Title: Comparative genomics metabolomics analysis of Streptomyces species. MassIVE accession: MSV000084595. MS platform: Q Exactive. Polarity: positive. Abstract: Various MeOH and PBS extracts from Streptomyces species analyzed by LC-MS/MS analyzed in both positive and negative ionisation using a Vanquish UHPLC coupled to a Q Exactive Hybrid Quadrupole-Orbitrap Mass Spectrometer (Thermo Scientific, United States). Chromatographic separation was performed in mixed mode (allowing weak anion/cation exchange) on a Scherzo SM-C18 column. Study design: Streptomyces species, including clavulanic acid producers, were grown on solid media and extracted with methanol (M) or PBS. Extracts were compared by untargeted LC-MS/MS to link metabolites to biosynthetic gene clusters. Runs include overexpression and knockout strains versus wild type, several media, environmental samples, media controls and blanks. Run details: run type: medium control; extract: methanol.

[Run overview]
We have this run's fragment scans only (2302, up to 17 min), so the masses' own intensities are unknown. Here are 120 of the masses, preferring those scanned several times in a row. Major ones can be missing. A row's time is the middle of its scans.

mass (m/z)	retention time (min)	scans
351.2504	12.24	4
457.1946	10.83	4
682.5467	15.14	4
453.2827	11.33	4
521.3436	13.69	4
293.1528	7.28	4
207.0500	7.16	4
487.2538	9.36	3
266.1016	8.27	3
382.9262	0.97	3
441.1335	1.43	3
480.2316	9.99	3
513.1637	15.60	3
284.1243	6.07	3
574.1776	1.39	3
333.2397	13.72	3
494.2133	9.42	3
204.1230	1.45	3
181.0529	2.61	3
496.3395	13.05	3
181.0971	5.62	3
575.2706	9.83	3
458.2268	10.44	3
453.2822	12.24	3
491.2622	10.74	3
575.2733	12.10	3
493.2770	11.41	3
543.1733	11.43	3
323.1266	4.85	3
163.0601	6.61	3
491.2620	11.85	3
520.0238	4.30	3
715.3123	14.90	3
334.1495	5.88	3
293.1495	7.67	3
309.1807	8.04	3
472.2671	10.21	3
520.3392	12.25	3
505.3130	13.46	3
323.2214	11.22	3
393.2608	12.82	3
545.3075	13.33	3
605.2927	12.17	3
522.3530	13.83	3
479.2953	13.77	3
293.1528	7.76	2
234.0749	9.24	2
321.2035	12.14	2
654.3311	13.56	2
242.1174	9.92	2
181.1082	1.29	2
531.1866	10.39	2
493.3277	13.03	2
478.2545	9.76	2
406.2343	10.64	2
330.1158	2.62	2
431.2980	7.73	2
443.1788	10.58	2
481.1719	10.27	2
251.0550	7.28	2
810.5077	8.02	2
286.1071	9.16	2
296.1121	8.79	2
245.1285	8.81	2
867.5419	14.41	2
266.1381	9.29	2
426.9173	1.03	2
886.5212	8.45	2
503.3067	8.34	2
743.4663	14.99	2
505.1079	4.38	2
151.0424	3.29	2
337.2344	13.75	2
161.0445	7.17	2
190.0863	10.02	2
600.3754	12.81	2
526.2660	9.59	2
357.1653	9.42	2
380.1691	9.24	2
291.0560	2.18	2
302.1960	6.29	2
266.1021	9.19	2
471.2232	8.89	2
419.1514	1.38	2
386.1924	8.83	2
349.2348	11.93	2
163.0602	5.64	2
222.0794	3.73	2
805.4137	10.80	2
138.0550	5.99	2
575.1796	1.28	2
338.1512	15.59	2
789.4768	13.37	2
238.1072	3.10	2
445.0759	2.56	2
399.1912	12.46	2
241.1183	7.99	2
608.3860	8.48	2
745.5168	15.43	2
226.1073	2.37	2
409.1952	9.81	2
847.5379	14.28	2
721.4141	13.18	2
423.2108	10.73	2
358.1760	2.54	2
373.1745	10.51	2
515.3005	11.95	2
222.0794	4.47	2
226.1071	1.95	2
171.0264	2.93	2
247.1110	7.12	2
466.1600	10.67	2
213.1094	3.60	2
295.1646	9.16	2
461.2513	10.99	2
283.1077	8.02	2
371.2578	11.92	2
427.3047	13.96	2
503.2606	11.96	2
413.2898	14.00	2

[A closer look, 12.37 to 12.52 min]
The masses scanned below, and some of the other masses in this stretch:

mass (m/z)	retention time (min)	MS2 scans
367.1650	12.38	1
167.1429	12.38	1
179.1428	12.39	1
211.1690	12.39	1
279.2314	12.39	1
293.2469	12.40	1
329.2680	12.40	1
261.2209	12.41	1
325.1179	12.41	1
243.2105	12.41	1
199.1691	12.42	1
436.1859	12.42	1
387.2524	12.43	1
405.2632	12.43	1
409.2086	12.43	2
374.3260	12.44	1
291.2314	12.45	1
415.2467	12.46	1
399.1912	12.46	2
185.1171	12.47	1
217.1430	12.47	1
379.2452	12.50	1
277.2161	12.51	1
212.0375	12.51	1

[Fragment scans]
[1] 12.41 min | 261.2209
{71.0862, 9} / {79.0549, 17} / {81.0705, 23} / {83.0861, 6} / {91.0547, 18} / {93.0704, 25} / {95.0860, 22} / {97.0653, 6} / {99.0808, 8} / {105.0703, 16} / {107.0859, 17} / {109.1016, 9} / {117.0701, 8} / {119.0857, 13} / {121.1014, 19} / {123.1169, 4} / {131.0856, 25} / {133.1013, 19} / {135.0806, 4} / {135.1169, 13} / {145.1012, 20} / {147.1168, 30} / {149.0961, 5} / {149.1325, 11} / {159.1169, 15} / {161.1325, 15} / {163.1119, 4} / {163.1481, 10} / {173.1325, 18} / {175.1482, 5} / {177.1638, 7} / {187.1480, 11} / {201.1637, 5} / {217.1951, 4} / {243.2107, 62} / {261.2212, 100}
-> Composition C18H29O+; not identified further.
Assigned peaks:
- 261.2212: precursor
- 243.2107: C18H27+ (H2O lost)
- 217.1951: C16H25+ (C2H4O lost)
- 201.1637: C15H21+ (C3H8O lost)
- 187.1480: C14H19+ (C4H10O lost)
- 177.1638: C13H21+ (C5H8O lost)
- 175.1482: C13H19+ (C5H10O lost)
- 173.1325: C13H17+ (C5H12O lost)
- 163.1481: C12H19+ (C6H10O lost)
- 163.1119: C11H15O+ (C7H14 lost)
- 161.1325: C12H17+
- 159.1169: C12H15+
- 149.1325: C11H17+
- 149.0961: C10H13O+
- 147.1168: C11H15+
- 145.1012: C11H13+
- 135.1169: C10H15+
- 135.0806: C9H11O+
- 133.1013: C10H13+
- 131.0856: C10H11+
- 123.1169: C9H15+
- 121.1014: C9H13+
- 119.0857: C9H11+
- 117.0701: C9H9+
- 109.1016: C8H13+
- 107.0859: C8H11+
- 105.0703: C8H9+
- 99.0808: C6H11O+
- 97.0653: C6H9O+
- 95.0860: C7H11+
- 93.0704: C7H9+
- 91.0547: C7H7+
- 83.0861: C6H11+
- 81.0705: C6H9+
- 79.0549: C6H7+
- 71.0862: C5H11+

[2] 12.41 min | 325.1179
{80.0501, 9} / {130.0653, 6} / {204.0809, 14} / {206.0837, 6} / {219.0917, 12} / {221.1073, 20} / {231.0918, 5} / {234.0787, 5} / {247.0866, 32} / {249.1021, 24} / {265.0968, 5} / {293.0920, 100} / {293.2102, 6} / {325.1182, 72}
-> Ion C18H17N2O4+, likely [M+H]+ of C18H16N2O4; structure open.
Assigned peaks:
- 325.1182: precursor
- 293.0920: C17H13N2O3+ (CH4O lost)
- 265.0968: C16H13N2O2+ (C2H4O2 lost)
- 249.1021: C16H13N2O+ (C2H4O3 lost)
- 247.0866: C16H11N2O+ (C2H6O3 lost)
- 231.0918: C16H11N2+ (C2H6O4 lost)
- 221.1073: C15H13N2+
- 219.0917: C15H11N2+
- 204.0809: C15H10N+
- 130.0653: C9H8N+
- 80.0501: C5H6N+

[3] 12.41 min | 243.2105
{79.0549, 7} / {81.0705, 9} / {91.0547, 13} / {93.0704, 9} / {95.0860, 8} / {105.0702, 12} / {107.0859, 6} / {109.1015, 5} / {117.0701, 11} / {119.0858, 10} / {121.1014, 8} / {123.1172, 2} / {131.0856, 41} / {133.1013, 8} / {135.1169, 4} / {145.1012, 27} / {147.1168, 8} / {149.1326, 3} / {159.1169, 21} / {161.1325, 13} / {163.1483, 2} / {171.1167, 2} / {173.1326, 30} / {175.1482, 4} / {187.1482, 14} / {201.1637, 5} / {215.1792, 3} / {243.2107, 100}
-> Composition C18H27+; not identified further.
Assigned peaks:
- 243.2107: precursor
- 215.1792: C16H23+ (C2H4 lost)
- 201.1637: C15H21+ (C3H6 lost)
- 187.1482: C14H19+ (C4H8 lost)
- 175.1482: C13H19+ (C5H8 lost)
- 173.1326: C13H17+ (C5H10 lost)
- 171.1167: C13H15+ (C5H12 lost)
- 163.1483: C12H19+ (C6H8 lost)
- 161.1325: C12H17+ (C6H10 lost)
- 159.1169: C12H15+ (C6H12 lost)
- 149.1326: C11H17+ (C7H10 lost)
- 147.1168: C11H15+ (C7H12 lost)
- 145.1012: C11H13+ (C7H14 lost)
- 135.1169: C10H15+
- 133.1013: C10H13+
- 131.0856: C10H11+
- 123.1172: C9H15+
- 121.1014: C9H13+
- 119.0858: C9H11+
- 117.0701: C9H9+
- 109.1015: C8H13+
- 107.0859: C8H11+
- 105.0702: C8H9+
- 95.0860: C7H11+
- 93.0704: C7H9+
- 91.0547: C7H7+
- 81.0705: C6H9+
- 79.0549: C6H7+

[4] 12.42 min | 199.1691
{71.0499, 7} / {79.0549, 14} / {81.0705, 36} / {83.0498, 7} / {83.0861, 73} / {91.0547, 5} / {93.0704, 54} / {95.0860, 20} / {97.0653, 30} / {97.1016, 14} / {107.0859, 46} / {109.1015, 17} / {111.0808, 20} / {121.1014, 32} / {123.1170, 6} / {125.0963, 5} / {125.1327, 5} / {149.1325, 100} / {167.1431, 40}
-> Composition C12H23O2+; not identified further.
Assigned peaks:
- 167.1431: C11H19O+ (CH4O lost)
- 149.1325: C11H17+
- 125.1327: C9H17+ (C3H6O2 lost)
- 125.0963: C8H13O+ (C4H10O lost)
- 123.1170: C9H15+ (C3H8O2 lost)
- 121.1014: C9H13+
- 111.0808: C7H11O+ (C5H12O lost)
- 109.1015: C8H13+ (C4H10O2 lost)
- 107.0859: C8H11+
- 97.1016: C7H13+
- 97.0653: C6H9O+
- 95.0860: C7H11+
- 93.0704: C7H9+
- 91.0547: C7H7+
- 83.0861: C6H11+
- 83.0498: C5H7O+
- 81.0705: C6H9+
- 79.0549: C6H7+
- 71.0499: C4H7O+

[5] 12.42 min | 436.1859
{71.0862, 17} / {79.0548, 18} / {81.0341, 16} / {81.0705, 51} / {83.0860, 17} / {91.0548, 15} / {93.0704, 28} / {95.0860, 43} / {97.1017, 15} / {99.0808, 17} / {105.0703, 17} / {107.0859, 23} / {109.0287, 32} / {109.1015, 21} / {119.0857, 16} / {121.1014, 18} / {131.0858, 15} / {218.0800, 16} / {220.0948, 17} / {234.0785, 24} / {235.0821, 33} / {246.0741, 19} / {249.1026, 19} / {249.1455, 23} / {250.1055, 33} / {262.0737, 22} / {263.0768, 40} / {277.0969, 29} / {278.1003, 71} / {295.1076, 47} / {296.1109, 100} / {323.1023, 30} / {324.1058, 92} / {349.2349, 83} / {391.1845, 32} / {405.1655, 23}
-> Small ions: 131.0858 C10H11+, 121.1014 C9H13+, 119.0857 C9H11+, 109.1015 C8H13+, 109.0287 C6H5O2+, 107.0859 C8H11+, 105.0703 C8H9+, 99.0808 C6H11O+, 97.1017 C7H13+, 95.0860 C7H11+, 93.0704 C7H9+, 91.0548 C7H7+, 83.0860 C6H11+, 81.0705 C6H9+, 81.0341 C5H5O+, 79.0548 C6H7+.

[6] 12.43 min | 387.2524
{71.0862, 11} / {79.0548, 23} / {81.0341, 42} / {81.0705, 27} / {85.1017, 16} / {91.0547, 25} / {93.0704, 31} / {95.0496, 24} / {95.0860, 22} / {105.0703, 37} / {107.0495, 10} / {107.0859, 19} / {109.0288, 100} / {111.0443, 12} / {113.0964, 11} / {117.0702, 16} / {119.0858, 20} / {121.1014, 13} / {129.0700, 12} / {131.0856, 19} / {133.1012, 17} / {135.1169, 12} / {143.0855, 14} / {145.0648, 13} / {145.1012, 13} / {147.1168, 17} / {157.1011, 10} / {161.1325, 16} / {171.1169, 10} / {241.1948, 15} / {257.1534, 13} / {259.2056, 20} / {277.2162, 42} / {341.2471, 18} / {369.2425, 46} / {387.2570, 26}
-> Composition C24H35O4+; not identified further.
Assigned peaks:
- 387.2570: precursor
- 369.2425: C24H33O3+ (H2O lost)
- 341.2471: C23H33O2+ (CH2O2 lost)
- 277.2162: C18H29O2+
- 259.2056: C18H27O+
- 257.1534: C17H21O2+
- 241.1948: C18H25+
- 171.1169: C13H15+
- 161.1325: C12H17+
- 157.1011: C12H13+
- 147.1168: C11H15+
- 145.1012: C11H13+
- 145.0648: C10H9O+
- 143.0855: C11H11+
- 135.1169: C10H15+
- 133.1012: C10H13+
- 131.0856: C10H11+
- 129.0700: C10H9+
- 121.1014: C9H13+
- 119.0858: C9H11+
- 117.0702: C9H9+
- 113.0964: C7H13O+
- 111.0443: C6H7O2+
- 109.0288: C6H5O2+
- 107.0859: C8H11+
- 107.0495: C7H7O+
- 105.0703: C8H9+
- 95.0860: C7H11+
- 95.0496: C6H7O+
- 93.0704: C7H9+
- 91.0547: C7H7+
- 85.1017: C6H13+
- 81.0705: C6H9+
- 81.0341: C5H5O+
- 79.0548: C6H7+
- 71.0862: C5H11+

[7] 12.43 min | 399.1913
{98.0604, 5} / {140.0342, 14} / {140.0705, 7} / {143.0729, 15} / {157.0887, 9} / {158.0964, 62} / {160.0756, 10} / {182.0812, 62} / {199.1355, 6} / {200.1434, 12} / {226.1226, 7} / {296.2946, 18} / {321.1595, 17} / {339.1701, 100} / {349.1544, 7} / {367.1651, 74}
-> Losses from the precursor: CH4O to 367.1651, C2H4O2 to 339.1701. Tentative formulas, best first: C22H27N2O5+, score 0.90. If right, neutral C22H26N2O5, [M+H]+. If C22H27N2O5+: fragment formulas: 367.1651 C21H23N2O4+, 349.1544 C21H21N2O3+, 339.1701 C20H23N2O3+, 321.1595 C20H21N2O2+, 226.1226 C15H16NO+, 200.1434 C14H18N+, 182.0812 C9H12NO3+, 160.0756 C10H10NO+, 158.0964 C11H12N+, 140.0705 C7H10NO2+, 140.0342 C6H6NO3+, 98.0604 C5H8NO+.

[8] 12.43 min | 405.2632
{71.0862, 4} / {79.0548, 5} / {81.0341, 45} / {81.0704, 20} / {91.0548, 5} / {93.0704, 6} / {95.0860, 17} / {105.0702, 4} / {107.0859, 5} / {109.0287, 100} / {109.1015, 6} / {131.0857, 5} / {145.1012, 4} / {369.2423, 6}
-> Ion C24H37O5+, likely [M+H]+ of C24H36O5; structure open.
Assigned peaks:
- 369.2423: C24H33O3+ (2 H2O lost)
- 145.1012: C11H13+
- 131.0857: C10H11+
- 109.1015: C8H13+
- 109.0287: C6H5O2+
- 107.0859: C8H11+
- 105.0702: C8H9+
- 95.0860: C7H11+
- 93.0704: C7H9+
- 91.0548: C7H7+
- 81.0704: C6H9+
- 81.0341: C5H5O+
- 79.0548: C6H7+
- 71.0862: C5H11+

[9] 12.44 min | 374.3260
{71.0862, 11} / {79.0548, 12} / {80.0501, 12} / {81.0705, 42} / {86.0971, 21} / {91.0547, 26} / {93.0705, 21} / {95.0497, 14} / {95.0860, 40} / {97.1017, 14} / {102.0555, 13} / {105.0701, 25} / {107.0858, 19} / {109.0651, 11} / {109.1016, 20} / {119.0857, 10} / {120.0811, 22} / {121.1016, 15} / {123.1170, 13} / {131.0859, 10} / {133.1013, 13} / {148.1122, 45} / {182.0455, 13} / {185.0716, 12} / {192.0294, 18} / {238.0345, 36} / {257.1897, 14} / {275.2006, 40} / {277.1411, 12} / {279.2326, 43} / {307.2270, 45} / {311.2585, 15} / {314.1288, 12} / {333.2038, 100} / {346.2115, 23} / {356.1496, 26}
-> Small ions: 148.1122 C10H14N+, 133.1013 C10H13+, 131.0859 C10H11+, 123.1170 C9H15+, 121.1016 C9H13+, 120.0811 C8H10N+, 119.0857 C9H11+, 109.1016 C8H13+, 109.0651 C7H9O+, 107.0858 C8H11+, 105.0701 C8H9+, 102.0555 C4H8NO2+, 97.1017 C7H13+, 95.0860 C7H11+, 95.0497 C6H7O+, 93.0705 C7H9+, 91.0547 C7H7+, 86.0971 C5H12N+, 81.0705 C6H9+, 80.0501 C5H6N+, 79.0548 C6H7+, 71.0862 C5H11+.

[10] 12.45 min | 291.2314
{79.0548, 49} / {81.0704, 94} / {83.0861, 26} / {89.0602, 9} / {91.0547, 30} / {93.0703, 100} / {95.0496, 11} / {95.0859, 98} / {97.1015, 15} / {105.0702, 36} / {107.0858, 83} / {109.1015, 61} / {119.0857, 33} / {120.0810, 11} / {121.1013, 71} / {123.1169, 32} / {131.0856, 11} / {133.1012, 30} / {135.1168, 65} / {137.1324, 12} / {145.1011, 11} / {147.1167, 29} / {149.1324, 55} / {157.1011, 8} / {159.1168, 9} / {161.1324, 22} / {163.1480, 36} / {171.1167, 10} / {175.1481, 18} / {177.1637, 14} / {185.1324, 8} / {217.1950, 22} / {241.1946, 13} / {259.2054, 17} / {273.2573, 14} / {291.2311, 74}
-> Formula only (level 4): C19H30O2, [M+H]+.
Assigned peaks:
- 291.2311: precursor
- 259.2054: C18H27O+ (CH4O lost)
- 241.1946: C18H25+
- 217.1950: C16H25+ (C3H6O2 lost)
- 177.1637: C13H21+
- 175.1481: C13H19+
- 163.1480: C12H19+
- 161.1324: C12H17+
- 159.1168: C12H15+
- 157.1011: C12H13+
- 149.1324: C11H17+
- 147.1167: C11H15+
- 145.1011: C11H13+
- 137.1324: C10H17+
- 135.1168: C10H15+
- 133.1012: C10H13+
- 131.0856: C10H11+
- 123.1169: C9H15+
- 121.1013: C9H13+
- 119.0857: C9H11+
- 109.1015: C8H13+
- 107.0858: C8H11+
- 105.0702: C8H9+
- 97.1015: C7H13+
- 95.0859: C7H11+
- 95.0496: C6H7O+
- 93.0703: C7H9+
- 91.0547: C7H7+
- 83.0861: C6H11+
- 81.0704: C6H9+
- 79.0548: C6H7+

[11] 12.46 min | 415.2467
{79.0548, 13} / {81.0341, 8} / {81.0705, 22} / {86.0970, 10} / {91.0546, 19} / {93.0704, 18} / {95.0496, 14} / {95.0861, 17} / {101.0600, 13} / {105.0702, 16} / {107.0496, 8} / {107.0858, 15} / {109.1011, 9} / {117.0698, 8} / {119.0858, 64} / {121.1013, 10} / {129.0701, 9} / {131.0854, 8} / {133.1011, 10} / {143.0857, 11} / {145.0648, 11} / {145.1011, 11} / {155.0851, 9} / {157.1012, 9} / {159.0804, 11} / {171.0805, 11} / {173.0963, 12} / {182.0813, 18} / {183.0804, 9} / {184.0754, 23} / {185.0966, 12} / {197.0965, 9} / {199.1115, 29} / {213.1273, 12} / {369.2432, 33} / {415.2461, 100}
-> Small ions: 159.0804 C11H11O+, 157.1012 C12H13+, 145.1011 C11H13+, 143.0857 C11H11+, 133.1011 C10H13+, 131.0854 C10H11+, 129.0701 C10H9+, 121.1013 C9H13+, 119.0858 C9H11+, 117.0698 C9H9+, 109.1011 C8H13+, 107.0858 C8H11+, 107.0496 C7H7O+, 105.0702 C8H9+, 101.0600 C5H9O2+, 95.0861 C7H11+, 95.0496 C6H7O+, 93.0704 C7H9+, 91.0546 C7H7+, 86.0970 C5H12N+, 81.0705 C6H9+, 81.0341 C5H5O+, 79.0548 C6H7+.

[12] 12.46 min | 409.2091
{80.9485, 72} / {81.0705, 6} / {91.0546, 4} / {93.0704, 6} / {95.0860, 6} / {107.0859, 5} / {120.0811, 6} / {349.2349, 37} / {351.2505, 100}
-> Small ions: 120.0811 C8H10N+, 95.0860 C7H11+, 93.0704 C7H9+, 81.0705 C6H9+.

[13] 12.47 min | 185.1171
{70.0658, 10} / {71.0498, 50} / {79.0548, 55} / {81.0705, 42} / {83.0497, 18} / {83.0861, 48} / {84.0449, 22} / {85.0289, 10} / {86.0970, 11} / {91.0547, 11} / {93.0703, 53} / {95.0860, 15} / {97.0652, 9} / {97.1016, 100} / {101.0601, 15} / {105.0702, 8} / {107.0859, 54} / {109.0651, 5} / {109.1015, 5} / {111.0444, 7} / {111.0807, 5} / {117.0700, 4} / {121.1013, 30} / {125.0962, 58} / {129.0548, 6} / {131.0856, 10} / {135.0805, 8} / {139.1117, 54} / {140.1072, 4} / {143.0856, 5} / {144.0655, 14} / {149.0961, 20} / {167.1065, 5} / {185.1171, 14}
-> Losses from the precursor: 2 H2O to 149.0961, CH2O2 to 139.1117, C2H4O2 to 125.0962, CH2O2 + H2O to 121.1013. Small ions: 139.1117 C9H15O+, 129.0548 C6H9O3+, 125.0962 C8H13O+, 121.1013 C9H13+, 111.0807 C7H11O+, 111.0444 C6H7O2+, 107.0859 C8H11+, 101.0601 C5H9O2+, 97.1016 C7H13+, 97.0652 C6H9O+, 95.0860 C7H11+, 93.0703 C7H9+, 85.0289 C4H5O2+, 83.0861 C6H11+, 83.0497 C5H7O+, 81.0705 C6H9+, 79.0548 C6H7+.

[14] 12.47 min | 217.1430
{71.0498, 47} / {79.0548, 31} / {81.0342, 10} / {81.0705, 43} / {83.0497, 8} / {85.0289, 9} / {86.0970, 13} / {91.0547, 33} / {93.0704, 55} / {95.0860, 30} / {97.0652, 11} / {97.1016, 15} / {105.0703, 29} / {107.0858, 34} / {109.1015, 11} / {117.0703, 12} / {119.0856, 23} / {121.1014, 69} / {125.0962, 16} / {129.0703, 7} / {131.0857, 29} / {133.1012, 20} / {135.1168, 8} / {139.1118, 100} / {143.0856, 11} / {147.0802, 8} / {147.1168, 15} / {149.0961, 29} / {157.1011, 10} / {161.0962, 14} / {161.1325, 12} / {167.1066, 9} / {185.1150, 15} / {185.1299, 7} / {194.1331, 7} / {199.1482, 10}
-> Small ions: 139.1118 C9H15O+, 125.0962 C8H13O+, 109.1015 C8H13+, 97.1016 C7H13+, 97.0652 C6H9O+, 95.0860 C7H11+, 86.0970 C5H12N+, 85.0289 C4H5O2+, 83.0497 C5H7O+, 81.0705 C6H9+.

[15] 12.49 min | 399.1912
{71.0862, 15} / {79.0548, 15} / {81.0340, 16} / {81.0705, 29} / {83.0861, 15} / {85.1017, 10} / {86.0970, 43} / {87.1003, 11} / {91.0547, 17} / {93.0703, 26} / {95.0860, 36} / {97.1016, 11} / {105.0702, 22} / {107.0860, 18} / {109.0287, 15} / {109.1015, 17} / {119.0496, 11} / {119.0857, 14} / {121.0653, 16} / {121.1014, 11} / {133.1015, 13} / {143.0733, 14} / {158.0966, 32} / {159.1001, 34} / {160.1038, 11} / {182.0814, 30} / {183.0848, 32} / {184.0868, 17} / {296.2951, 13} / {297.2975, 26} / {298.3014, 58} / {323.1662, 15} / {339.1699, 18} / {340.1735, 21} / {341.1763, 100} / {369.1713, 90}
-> Losses from the precursor: C2H4O2 to 339.1699. Small ions: 158.0966 C11H12N+, 133.1015 C10H13+, 121.1014 C9H13+, 121.0653 C8H9O+, 119.0857 C9H11+, 109.1015 C8H13+, 109.0287 C6H5O2+, 107.0860 C8H11+, 105.0702 C8H9+, 97.1016 C7H13+, 95.0860 C7H11+, 93.0703 C7H9+, 91.0547 C7H7+, 86.0970 C5H12N+, 85.1017 C6H13+, 83.0861 C6H11+, 81.0705 C6H9+, 81.0340 C5H5O+, 79.0548 C6H7+.

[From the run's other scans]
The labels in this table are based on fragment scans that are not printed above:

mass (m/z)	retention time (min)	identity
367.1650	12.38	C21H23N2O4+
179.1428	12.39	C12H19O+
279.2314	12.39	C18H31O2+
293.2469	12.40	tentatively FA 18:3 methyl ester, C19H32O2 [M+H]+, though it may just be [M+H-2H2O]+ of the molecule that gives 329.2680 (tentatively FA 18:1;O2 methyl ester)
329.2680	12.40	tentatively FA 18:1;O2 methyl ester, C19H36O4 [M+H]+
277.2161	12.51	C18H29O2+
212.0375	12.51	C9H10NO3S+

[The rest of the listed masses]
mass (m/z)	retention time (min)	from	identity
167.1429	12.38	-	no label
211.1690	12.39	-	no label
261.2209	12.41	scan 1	C18H29O+
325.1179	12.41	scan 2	probably C18H16N2O4 [M+H]+
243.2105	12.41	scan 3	C18H27+
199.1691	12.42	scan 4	C12H23O2+
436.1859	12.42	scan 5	no label
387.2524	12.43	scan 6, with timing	probably [M+H-H2O]+ of the molecule that gives 405.2632 (C24H36O5)
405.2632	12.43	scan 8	probably C24H36O5 [M+H]+
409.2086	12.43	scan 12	no label
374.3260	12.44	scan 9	no label
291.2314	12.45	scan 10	probably C19H30O2 [M+H]+
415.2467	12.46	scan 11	no label
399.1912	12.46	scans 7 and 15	no label
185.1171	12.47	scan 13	no label
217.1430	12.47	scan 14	no label
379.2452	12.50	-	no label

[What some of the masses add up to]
- At 12.43 min, 2 masses probably come from one molecule, C24H36O5: 405.2632 [M+H]+ and 387.2524 [M+H-H2O]+.